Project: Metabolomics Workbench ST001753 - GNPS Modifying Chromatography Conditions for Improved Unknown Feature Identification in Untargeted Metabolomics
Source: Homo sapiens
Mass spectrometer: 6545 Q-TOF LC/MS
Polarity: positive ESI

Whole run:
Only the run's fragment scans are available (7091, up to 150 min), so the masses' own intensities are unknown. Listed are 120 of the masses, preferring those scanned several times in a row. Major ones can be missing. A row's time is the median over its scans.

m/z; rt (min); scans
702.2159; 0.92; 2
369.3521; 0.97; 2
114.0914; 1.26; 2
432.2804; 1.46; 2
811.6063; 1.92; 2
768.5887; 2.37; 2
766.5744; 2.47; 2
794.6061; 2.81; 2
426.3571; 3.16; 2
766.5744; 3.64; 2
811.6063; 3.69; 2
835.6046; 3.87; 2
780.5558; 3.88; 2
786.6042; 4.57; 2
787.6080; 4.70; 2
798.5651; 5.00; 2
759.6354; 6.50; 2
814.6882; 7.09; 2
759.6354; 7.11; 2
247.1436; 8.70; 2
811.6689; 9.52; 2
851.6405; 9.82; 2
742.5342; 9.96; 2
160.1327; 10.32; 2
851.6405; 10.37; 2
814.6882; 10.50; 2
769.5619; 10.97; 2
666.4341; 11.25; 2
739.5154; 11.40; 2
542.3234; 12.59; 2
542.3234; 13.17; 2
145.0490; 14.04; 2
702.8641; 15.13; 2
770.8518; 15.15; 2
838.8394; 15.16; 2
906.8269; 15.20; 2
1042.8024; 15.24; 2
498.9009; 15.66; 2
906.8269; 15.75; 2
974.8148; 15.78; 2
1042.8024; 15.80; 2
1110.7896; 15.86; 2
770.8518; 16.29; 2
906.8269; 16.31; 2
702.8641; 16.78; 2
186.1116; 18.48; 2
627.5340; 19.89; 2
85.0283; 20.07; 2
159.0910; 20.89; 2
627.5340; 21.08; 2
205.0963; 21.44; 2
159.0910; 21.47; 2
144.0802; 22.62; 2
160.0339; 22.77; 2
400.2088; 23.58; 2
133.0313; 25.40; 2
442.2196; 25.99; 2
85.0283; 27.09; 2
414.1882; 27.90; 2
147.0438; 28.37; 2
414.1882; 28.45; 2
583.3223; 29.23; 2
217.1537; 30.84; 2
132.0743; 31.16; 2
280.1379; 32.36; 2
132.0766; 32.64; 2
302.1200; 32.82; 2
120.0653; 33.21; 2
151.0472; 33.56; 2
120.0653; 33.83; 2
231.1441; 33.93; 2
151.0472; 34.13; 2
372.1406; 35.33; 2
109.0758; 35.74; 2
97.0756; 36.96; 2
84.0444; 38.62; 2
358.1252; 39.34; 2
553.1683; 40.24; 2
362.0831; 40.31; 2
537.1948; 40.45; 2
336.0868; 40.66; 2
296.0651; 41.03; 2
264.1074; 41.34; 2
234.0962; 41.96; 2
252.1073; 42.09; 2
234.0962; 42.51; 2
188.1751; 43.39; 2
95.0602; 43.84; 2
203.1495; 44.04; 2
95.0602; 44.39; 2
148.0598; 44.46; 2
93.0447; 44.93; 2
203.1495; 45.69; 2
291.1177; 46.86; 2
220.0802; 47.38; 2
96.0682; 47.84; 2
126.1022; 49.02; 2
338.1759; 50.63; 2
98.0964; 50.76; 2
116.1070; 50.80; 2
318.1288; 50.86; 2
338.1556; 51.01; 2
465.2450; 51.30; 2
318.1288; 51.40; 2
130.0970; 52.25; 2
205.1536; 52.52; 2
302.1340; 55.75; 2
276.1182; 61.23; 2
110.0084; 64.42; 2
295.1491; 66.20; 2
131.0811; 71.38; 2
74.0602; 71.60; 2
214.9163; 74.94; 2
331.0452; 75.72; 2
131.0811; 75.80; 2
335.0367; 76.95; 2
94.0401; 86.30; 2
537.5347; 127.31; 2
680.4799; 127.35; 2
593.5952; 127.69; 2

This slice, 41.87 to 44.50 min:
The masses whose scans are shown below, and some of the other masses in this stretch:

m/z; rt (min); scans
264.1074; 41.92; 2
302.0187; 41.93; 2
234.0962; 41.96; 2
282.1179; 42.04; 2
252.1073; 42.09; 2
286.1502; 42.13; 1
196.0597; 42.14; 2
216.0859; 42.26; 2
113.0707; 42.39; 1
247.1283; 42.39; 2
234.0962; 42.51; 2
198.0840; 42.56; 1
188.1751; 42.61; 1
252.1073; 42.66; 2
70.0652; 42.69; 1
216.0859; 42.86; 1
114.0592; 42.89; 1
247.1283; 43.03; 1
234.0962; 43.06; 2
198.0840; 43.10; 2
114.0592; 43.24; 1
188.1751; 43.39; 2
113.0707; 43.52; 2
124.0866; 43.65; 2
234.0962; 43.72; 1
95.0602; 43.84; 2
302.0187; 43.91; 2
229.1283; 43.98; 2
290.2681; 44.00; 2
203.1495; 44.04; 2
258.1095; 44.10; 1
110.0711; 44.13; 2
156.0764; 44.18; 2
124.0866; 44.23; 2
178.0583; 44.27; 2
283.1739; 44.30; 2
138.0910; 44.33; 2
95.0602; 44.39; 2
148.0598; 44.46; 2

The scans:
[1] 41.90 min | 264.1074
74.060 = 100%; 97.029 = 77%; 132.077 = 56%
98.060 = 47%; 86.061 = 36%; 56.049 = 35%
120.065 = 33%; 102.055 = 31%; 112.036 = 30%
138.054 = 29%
Mass differences fit C6H10O5 to 102.055. Tentative formulas, best first: C10H18NO7+ 0.54. The first would be C10H17NO7 as [M+H]+. Under C10H18NO7+: fragments: 138.054 C7H8NO2+, 120.065 C4H10NO3+, 102.055 C4H8NO2+, 98.060 C5H8NO+, 97.029 C5H5O2+, 86.061 C4H8NO+, 74.060 C3H8NO+, 56.049 C3H6N+.

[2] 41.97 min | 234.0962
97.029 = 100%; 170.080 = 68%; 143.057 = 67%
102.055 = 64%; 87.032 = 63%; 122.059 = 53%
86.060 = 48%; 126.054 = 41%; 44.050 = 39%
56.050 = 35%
C9H16NO6+; most likely C9H15NO6 as [M+H]+. No structure assigned. Estimated probability 0.84.
Fragment ions:
  44.050 = C2H6N+
  56.050 = C3H6N+
  86.060 = C4H8NO+
  97.029 = C5H5O2+
  102.055 = C4H8NO2+
  122.059 = C7H8NO+
  126.054 = C6H8NO2+
  170.080 = C8H12NO3+ (CH2O2 + H2O lost)

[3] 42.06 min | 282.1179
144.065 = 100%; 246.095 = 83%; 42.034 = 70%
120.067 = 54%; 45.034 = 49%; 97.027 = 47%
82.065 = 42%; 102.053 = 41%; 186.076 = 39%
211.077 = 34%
C10H20NO8+; most likely C10H19NO8 as [M+H]+. No structure assigned. Estimated probability 0.79.
Fragment ions:
  42.034 = C2H4N+
  45.034 = C2H5O+
  82.065 = C5H8N+
  97.027 = C5H5O2+
  120.067 = C4H10NO3+
  144.065 = C6H10NO3+
  186.076 = C8H12NO4+
  246.095 = C10H16NO6+ (2 H2O lost)
Candidates for C10H19NO8 [M+H]+, with the chance of each:
  N-(3,4,5,6,7,8-hexahydroxy-1-oxooctan-2-yl)acetamide, CC(=O)NC(C=O)C(O)C(O)C(O)C(O)C(O)CO, p=20%
  not listed, p=80%

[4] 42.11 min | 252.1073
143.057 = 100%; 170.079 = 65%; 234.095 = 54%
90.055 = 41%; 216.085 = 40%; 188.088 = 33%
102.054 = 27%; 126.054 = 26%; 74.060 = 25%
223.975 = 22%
Tentative composition C9H18NO7+. This scan alone may not settle the call.

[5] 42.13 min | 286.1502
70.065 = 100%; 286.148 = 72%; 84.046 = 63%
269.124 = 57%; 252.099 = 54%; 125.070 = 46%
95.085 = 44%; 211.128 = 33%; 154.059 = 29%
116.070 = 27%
Mass differences fit NH3 to 269.124. Small ions: 116.070 C5H10NO2+, 95.085 C7H11+, 70.065 C4H8N+.

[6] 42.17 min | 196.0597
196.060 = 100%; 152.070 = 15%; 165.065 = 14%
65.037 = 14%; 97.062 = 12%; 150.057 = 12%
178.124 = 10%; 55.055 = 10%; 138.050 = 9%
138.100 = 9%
C9H10NO4+; most likely C9H9NO4 as [M+H]+. No structure assigned.

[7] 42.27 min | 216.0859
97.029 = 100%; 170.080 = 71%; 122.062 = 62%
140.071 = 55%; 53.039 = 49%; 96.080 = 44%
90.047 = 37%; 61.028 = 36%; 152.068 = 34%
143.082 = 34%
Tentative composition C9H14NO5+. Estimated probability 0.51.
Fragment ions:
  53.039 = C4H5+
  61.028 = C2H5O2+
  90.047 = C7H6+•
  96.080 = C6H10N+
  97.029 = C5H5O2+
  140.071 = C7H10NO2+ (C2H4O3 lost)
  170.080 = C8H12NO3+ (CH2O2 lost)

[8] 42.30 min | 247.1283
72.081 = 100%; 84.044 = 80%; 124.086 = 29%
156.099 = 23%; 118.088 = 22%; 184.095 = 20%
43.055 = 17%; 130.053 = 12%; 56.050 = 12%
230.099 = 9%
Tentatively gamma-glutamylvaline, CC(C)C(NC(=O)CCC(N)C(=O)O)C(=O)O (C10H18N2O5, [M+H]+). Estimated probability 0.69. Class: Carboxylic acids and derivatives.
Fragment ions:
  43.055 = C3H7+
  56.050 = C3H6N+
  72.081 = C4H10N+
  84.044 = C4H6NO+
  130.053 = C8H6N2+•
Candidates for C10H18N2O5 [M+H]+, with the chance of each:
  gamma-glutamylvaline, CC(C)C(NC(=O)CCC(N)C(=O)O)C(=O)O, p=69%
  2-amino-5-[[(1S)-1-carboxybutyl]amino]-5-oxopentanoic acid, CCCC(NC(=O)CCC(N)C(=O)O)C(=O)O, p=4%
  not listed, p=27%

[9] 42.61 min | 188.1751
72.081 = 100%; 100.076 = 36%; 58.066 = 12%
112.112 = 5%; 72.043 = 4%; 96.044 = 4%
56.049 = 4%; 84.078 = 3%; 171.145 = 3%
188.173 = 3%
Tentative: N1-Acetylspermidine (C9H21N3O, [M+H]+), CC(=O)NCCCNCCCCN, or a close isomer.
Fragment ions:
  58.066 = C3H8N+
  72.043 = C3H6NO+
  72.081 = C4H10N+
  100.076 = C5H10NO+ (C4H12N2 lost)
  112.112 = C7H14N+ (C2H8N2O lost)

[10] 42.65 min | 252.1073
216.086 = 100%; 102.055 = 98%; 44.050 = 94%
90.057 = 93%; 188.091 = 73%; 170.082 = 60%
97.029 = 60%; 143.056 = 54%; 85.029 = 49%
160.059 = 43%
C9H18NO7+; most likely C9H17NO7 as [M+H]+. No structure assigned. Estimated probability 0.96. Class: Carboxylic acids and derivatives.
Fragment ions:
  44.050 = C2H6N+
  85.029 = C4H5O2+
  97.029 = C5H5O2+
  102.055 = C4H8NO2+
  170.082 = C8H12NO3+
  188.091 = C8H14NO4+ (CH2O2 + H2O lost)
  216.086 = C9H14NO5+ (2 H2O lost)
Candidates for C9H17NO7 [M+H]+, with the chance of each:
  N-(1-Deoxy-1-fructosyl)alanine, CC(NCC1(O)OC(CO)C(O)C1O)C(=O)O, p=7%
  N-(1-deoxy-fructopyranos-1-yl)-alanine betaine, CC(NCC1(O)OCC(O)C(O)C1O)C(=O)O, p=4%
  not listed, p=89%

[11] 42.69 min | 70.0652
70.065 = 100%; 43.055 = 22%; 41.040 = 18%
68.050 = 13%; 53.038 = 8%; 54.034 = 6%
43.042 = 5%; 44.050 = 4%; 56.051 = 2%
C4H8N+; most likely C4H7N as [M+H]+. No structure assigned. Estimated probability 0.85.
Fragment ions:
  41.040 = C3H5+ (CH3N lost)
  43.055 = C3H7+ (HCN lost)
  44.050 = C2H6N+ (C2H2 lost)
  53.038 = C4H5+ (NH3 lost)
  54.034 = C3H4N+ (CH4 lost)
  70.065 = C4H8N+ (precursor)

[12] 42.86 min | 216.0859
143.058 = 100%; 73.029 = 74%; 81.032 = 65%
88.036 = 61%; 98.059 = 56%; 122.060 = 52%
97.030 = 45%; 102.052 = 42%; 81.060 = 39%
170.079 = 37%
Tentative composition C9H14NO5+.

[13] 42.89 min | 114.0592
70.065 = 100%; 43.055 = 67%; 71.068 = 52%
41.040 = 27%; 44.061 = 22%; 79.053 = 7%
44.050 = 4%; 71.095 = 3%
Unknown.

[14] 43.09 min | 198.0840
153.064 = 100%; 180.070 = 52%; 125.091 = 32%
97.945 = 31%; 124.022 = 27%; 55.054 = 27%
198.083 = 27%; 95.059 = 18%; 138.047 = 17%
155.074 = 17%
Tentative composition C6H13N3NaO3+. Estimated probability 0.66.
Fragment ions:
  55.054 = C4H7+
  95.059 = C3H8N2Na+
  153.064 = C5H10N2NaO2+ (CH3NO lost)
  198.083 = C6H13N3NaO3+ (precursor)
Candidates for C6H13N3O3 [M+Na]+, with the chance of each:
  Citrulline, NC(=O)NCCCC(N)C(=O)O, p=20%
  not listed, p=80%

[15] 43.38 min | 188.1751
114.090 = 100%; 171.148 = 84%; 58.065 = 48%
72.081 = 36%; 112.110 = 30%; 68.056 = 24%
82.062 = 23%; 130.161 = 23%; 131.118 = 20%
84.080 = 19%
Mass differences fit NH3 to 171.148. Small ions: 84.080 C5H10N+, 72.081 C4H10N+, 58.065 C3H8N+.

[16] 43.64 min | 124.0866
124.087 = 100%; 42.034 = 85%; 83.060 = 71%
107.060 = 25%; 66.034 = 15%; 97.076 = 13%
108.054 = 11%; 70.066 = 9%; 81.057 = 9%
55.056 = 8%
Ion formula C6H10N3+; adduct and structure open. Estimated probability 1.00.
Fragment ions:
  42.034 = C2H4N+ (C4H6N2 lost)
  66.034 = C4H4N+ (C2H6N2 lost)
  70.066 = C4H8N+ (C2H2N2 lost)
  83.060 = C4H7N2+ (C2H3N lost)
  97.076 = C5H9N2+ (HCN lost)
  107.060 = C6H7N2+ (NH3 lost)
  124.087 = C6H10N3+ (precursor)

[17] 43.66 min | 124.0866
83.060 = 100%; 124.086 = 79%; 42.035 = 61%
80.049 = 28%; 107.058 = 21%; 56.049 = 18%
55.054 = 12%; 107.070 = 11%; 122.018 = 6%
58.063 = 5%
Ion formula C6H10N3+; adduct and structure open. Estimated probability 1.00.
Fragment ions:
  42.035 = C2H4N+ (C4H6N2 lost)
  55.054 = C4H7+ (C2H3N3 lost)
  56.049 = C3H6N+ (C3H4N2 lost)
  80.049 = C5H6N+ (CH4N2 lost)
  83.060 = C4H7N2+ (C2H3N lost)
  124.086 = C6H10N3+ (precursor)

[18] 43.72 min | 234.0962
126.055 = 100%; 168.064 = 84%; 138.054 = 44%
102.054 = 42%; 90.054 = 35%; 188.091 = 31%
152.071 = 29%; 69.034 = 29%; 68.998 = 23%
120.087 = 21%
Ion formula C9H16NO6+; adduct and structure open. Estimated probability 0.98.
Fragment ions:
  68.998 = C3HO2+
  69.034 = C4H5O+
  90.054 = C3H8NO2+
  102.054 = C4H8NO2+
  126.055 = C6H8NO2+
  138.054 = C7H8NO2+
  152.071 = C8H10NO2+
  188.091 = C8H14NO4+ (CH2O2 lost)

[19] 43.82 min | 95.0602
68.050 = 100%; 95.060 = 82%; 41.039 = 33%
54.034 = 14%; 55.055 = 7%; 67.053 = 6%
C5H7N2+; most likely C5H6N2 as [M+H]+. No structure assigned. Estimated probability 0.99.
Fragment ions:
  41.039 = C3H5+ (C2H2N2 lost)
  54.034 = C3H4N+ (C2H3N lost)
  55.055 = C4H7+ (CN2 lost)
  68.050 = C4H6N+ (HCN lost)
  95.060 = C5H7N2+ (precursor)

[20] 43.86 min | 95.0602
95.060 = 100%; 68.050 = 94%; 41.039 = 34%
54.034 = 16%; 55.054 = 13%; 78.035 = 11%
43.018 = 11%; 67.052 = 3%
C5H7N2+; most likely C5H6N2 as [M+H]+. No structure assigned. Estimated probability 0.98.
Fragment ions:
  41.039 = C3H5+ (C2H2N2 lost)
  54.034 = C3H4N+ (C2H3N lost)
  55.054 = C4H7+ (CN2 lost)
  68.050 = C4H6N+ (HCN lost)
  95.060 = C5H7N2+ (precursor)

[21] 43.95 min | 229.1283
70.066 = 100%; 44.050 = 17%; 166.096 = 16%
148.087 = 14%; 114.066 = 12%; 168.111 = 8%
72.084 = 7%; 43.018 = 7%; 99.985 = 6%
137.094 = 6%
C9H17N4O3+; most likely C9H16N4O3 as [M+H]+. No structure assigned. Estimated probability 0.94. Class: Carboxylic acids and derivatives.
Fragment ions:
  43.018 = C2H3O+
  44.050 = C2H6N+
  70.066 = C4H8N+
  114.066 = C4H8N3O+
  148.087 = C8H10N3+
Candidates for C9H16N4O3 [M+H]+, with the chance of each:
  CC1NC(=NCCCC(N)C(=O)O)N=C1O, p=22%
  CN1CC(=O)NC1=NCCCC(N)C(=O)O (in silico), p=5%
  CC1N=C(NC(CCCN)C(=O)O)NC1=O, p=4%
  not listed, p=69%

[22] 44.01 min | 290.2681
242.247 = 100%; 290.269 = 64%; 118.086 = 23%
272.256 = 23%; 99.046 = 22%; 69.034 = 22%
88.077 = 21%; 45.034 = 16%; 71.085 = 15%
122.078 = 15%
C16H36NO3+; most likely C16H35NO3 as [M+H]+. No structure assigned. Estimated probability 0.83.
Fragment ions:
  45.034 = C2H5O+
  69.034 = C4H5O+
  71.085 = C5H11+
  88.077 = C4H10NO+
  118.086 = C5H12NO2+
  242.247 = C15H32NO+ (CH4O2 lost)
  272.256 = C16H34NO2+ (H2O lost)
  290.269 = C16H36NO3+ (precursor)

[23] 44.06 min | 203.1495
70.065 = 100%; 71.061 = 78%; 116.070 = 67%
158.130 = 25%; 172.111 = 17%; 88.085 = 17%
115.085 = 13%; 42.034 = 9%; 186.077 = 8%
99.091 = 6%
Level 2: Symmetric dimethylarginine | C8H18N4O2 | [M+H]+ | N(CCCC(N)C(=O)O)C(=NC)NC.
Fragment ions:
  70.065 = C4H8N+
  71.061 = C3H7N2+
  116.070 = C5H10NO2+ (*CCCC(N)C(=O)O)

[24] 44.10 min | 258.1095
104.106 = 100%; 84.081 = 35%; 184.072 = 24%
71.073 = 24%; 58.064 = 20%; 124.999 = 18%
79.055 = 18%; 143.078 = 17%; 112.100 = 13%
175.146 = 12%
Ion formula C8H21NO6P+; adduct and structure open. Estimated probability 0.94.
Fragment ions:
  58.064 = C3H8N+
  79.055 = C6H7+
  84.081 = C5H10N+
  104.106 = C5H14NO+
  124.999 = C2H6O4P+
  184.072 = C5H15NO4P+ (C3H6O2 lost)

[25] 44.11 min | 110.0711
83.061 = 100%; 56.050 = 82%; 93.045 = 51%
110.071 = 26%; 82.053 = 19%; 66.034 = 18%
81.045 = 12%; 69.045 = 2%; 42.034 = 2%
Ion formula C5H8N3+; adduct and structure open. Estimated probability 1.00.
Fragment ions:
  56.050 = C3H6N+ (C2H2N2 lost)
  66.034 = C4H4N+ (CH4N2 lost)
  81.045 = C4H5N2+ (CH3N lost)
  83.061 = C4H7N2+ (HCN lost)
  93.045 = C5H5N2+ (NH3 lost)
  110.071 = C5H8N3+ (precursor)

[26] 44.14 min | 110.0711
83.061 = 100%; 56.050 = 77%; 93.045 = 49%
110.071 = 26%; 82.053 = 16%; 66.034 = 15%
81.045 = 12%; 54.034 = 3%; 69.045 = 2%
Ion formula C5H8N3+; adduct and structure open. Estimated probability 1.00.
Fragment ions:
  56.050 = C3H6N+ (C2H2N2 lost)
  66.034 = C4H4N+ (CH4N2 lost)
  81.045 = C4H5N2+ (CH3N lost)
  83.061 = C4H7N2+ (HCN lost)
  93.045 = C5H5N2+ (NH3 lost)
  110.071 = C5H8N3+ (precursor)

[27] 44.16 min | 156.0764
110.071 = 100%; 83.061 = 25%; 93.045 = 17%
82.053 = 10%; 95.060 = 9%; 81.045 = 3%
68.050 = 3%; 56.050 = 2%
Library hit: histidine; C6H9N3O2; [M+H]+; NC(Cc1c[nH]cn1)C(=O)O.
Fragment ions:
  56.050 = C3H6N+
  68.050 = C4H6N+ (C2H4N2O2 lost)
  81.045 = C4H5N2+ (*Cc1c[nH]cn1)
  83.061 = C4H7N2+ (*Cc1c[nH]cn1)
  93.045 = C5H5N2+ (CH5NO2 lost)
  95.060 = C5H7N2+ (CH3NO2 lost)
  110.071 = C5H8N3+ histidine immonium

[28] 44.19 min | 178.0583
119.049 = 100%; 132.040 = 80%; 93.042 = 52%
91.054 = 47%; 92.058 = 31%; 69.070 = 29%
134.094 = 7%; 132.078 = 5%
Likely histidine, NC(Cc1c[nH]cn1)C(=O)O (C6H9N3O2, [M+Na]+). This ion alone may not settle the call. Estimated probability 0.87.
Fragment ions:
  69.070 = C5H9+
  93.042 = C3H6N2Na+ (C3H3NO2 lost)
  119.049 = C6H5N3+•

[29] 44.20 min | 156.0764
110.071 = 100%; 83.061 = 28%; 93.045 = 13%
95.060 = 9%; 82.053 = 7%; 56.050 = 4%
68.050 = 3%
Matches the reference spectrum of histidine. Formula C6H9N3O2, ion [M+H]+, structure NC(Cc1c[nH]cn1)C(=O)O.
Fragment ions:
  56.050 = C3H6N+
  68.050 = C4H6N+ (C2H4N2O2 lost)
  83.061 = C4H7N2+ (*Cc1c[nH]cn1)
  93.045 = C5H5N2+ (CH5NO2 lost)
  95.060 = C5H7N2+ (CH3NO2 lost)
  110.071 = C5H8N3+ histidine immonium

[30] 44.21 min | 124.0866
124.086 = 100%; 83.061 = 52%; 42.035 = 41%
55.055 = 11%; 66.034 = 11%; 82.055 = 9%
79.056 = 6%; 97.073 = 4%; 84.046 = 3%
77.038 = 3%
Ion formula C6H10N3+; adduct and structure open. Estimated probability 1.00.
Fragment ions:
  42.035 = C2H4N+ (C4H6N2 lost)
  55.055 = C4H7+ (C2H3N3 lost)
  66.034 = C4H4N+ (C2H6N2 lost)
  83.061 = C4H7N2+ (C2H3N lost)
  124.086 = C6H10N3+ (precursor)

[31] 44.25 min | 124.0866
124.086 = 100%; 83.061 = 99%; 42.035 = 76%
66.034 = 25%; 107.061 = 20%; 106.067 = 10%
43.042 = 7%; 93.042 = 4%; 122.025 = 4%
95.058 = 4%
Ion formula C6H10N3+; adduct and structure open. Estimated probability 1.00.
Fragment ions:
  42.035 = C2H4N+ (C4H6N2 lost)
  66.034 = C4H4N+ (C2H6N2 lost)
  83.061 = C4H7N2+ (C2H3N lost)
  107.061 = C6H7N2+ (NH3 lost)
  124.086 = C6H10N3+ (precursor)

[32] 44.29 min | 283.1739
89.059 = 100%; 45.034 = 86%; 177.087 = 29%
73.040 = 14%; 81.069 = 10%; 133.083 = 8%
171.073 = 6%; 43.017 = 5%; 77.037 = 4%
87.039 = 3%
C12H26O7, seen as [M+H]+; assigned to Hexaethylene glycol, OCCOCCOCCOCCOCCOCCO. Estimated probability 0.94.
Fragment ions:
  43.017 = C2H3O+
  45.034 = C2H5O+
  81.069 = C6H9+
  89.059 = C4H9O2+ (*CCOCCO)
Candidates for C12H26O7 [M+H]+, with the chance of each:
  Hexaethylene glycol, OCCOCCOCCOCCOCCOCCO, p=94%
  not listed, p=6%

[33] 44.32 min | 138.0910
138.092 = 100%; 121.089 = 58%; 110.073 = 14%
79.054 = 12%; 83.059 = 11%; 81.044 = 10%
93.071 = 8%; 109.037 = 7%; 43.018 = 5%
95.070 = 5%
C8H12NO+; most likely C8H11NO as [M+H]+. No structure assigned. Estimated probability 0.97.
Fragment ions:
  43.018 = C2H3O+ (C6H9N lost)
  79.054 = C6H7+ (C2H5NO lost)
  93.071 = C7H9+ (CH3NO lost)
  121.089 = C8H11N+•
  138.092 = C8H12NO+ (precursor)
Candidates for C8H11NO [M+H]+, with the chance of each:
  CC1=CCC(C=NO)=CC1, p=16%
  N-(4,4-dimethylcyclohexa-2,5-dien-1-ylidene)hydroxylamine, CC1(C)C=CC(=NO)C=C1, p=12%
  ON=C1CCC2=C1CCC2, p=4%
  not listed, p=68%

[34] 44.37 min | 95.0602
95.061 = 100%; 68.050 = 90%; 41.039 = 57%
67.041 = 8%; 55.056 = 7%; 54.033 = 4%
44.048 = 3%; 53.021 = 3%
C5H7N2+; most likely C5H6N2 as [M+H]+. No structure assigned. Estimated probability 0.99.
Fragment ions:
  41.039 = C3H5+ (C2H2N2 lost)
  54.033 = C3H4N+ (C2H3N lost)
  68.050 = C4H6N+ (HCN lost)
  95.061 = C5H7N2+ (precursor)

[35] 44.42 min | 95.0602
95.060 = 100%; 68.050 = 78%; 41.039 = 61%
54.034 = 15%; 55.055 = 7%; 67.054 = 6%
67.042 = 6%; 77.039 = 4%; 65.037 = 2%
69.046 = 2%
C5H7N2+; most likely C5H6N2 as [M+H]+. No structure assigned. Estimated probability 0.99.
Fragment ions:
  41.039 = C3H5+ (C2H2N2 lost)
  54.034 = C3H4N+ (C2H3N lost)
  55.055 = C4H7+ (CN2 lost)
  68.050 = C4H6N+ (HCN lost)
  95.060 = C5H7N2+ (precursor)

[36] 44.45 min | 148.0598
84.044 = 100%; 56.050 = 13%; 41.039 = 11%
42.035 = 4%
C5H9NO4, seen as [M+H]+; assigned to glutamic acid, NC(CCC(=O)O)C(=O)O. Estimated probability 0.93.
Fragment ions:
  41.039 = C3H5+
  56.050 = C3H6N+ (C2H4O4 lost)
  84.044 = C4H6NO+ (CH2O2 + H2O lost)
Candidates for C5H9NO4 [M+H]+, with the chance of each:
  glutamic acid, NC(CCC(=O)O)C(=O)O, p=93%
  not listed, p=7%

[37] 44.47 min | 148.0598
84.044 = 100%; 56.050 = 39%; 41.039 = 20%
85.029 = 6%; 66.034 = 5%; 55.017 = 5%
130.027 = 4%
Neutral formula C5H9NO4 ([M+H]+); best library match glutamic acid, SMILES NC(CCC(=O)O)C(=O)O. No standard was run, so an isomer is possible.
Fragment ions:
  41.039 = C3H5+
  56.050 = C3H6N+ (C2H4O4 lost)
  84.044 = C4H6NO+ (CH2O2 + H2O lost)
  85.029 = C4H5O2+ (CH5NO2 lost)

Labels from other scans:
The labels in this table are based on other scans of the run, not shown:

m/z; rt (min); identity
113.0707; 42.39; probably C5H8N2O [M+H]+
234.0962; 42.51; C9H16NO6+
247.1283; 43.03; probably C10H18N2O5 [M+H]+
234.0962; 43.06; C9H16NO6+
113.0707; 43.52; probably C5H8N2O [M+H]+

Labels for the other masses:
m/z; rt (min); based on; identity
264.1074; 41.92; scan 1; unknown
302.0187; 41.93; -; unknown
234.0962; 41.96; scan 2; probably C9H15NO6 [M+H]+
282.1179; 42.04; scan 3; probably C10H19NO8 [M+H]+
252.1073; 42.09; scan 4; tentatively C9H18NO7+
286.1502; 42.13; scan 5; unknown
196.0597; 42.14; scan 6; probably C9H9NO4 [M+H]+
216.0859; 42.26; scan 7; tentatively C9H14NO5+
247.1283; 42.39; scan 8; tentatively gamma-glutamylvaline, C10H18N2O5 [M+H]+
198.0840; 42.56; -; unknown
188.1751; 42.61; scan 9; tentatively N1-Acetylspermidine or an isomer, C9H21N3O [M+H]+
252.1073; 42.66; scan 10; probably C9H17NO7 [M+H]+
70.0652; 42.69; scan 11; probably C4H7N [M+H]+
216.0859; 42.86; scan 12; tentatively C9H14NO5+
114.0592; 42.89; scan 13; unknown
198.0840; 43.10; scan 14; tentatively C6H13N3NaO3+
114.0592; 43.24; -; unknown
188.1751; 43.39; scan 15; unknown
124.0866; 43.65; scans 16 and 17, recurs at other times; C6H10N3+ (perhaps background, or a peak's tail)
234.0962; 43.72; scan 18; C9H16NO6+
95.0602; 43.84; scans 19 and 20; probably C5H6N2 [M+H]+
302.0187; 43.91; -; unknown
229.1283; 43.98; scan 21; probably C9H16N4O3 [M+H]+
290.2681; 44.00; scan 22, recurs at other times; probably C16H35NO3 [M+H]+ (perhaps background, or a peak's tail)
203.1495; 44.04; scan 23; putatively Symmetric dimethylarginine, C8H18N4O2 [M+H]+
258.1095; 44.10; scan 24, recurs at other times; C8H21NO6P+ (perhaps background, or a peak's tail)
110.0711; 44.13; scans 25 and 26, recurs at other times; C5H8N3+ (perhaps background, or a peak's tail)
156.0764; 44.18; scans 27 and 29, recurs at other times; putatively histidine, C6H9N3O2 [M+H]+ (perhaps background, or a peak's tail)
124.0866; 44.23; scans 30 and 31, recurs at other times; C6H10N3+ (perhaps background, or a peak's tail)
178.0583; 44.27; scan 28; likely histidine, C6H9N3O2 [M+Na]+
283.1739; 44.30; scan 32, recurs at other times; Hexaethylene glycol, C12H26O7 [M+H]+, usually a lab contaminant (perhaps background, or a peak's tail)
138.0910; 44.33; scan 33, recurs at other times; probably C8H11NO [M+H]+ (perhaps background, or a peak's tail)
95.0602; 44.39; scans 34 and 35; probably C5H6N2 [M+H]+
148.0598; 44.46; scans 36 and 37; glutamic acid, C5H9NO4 [M+H]+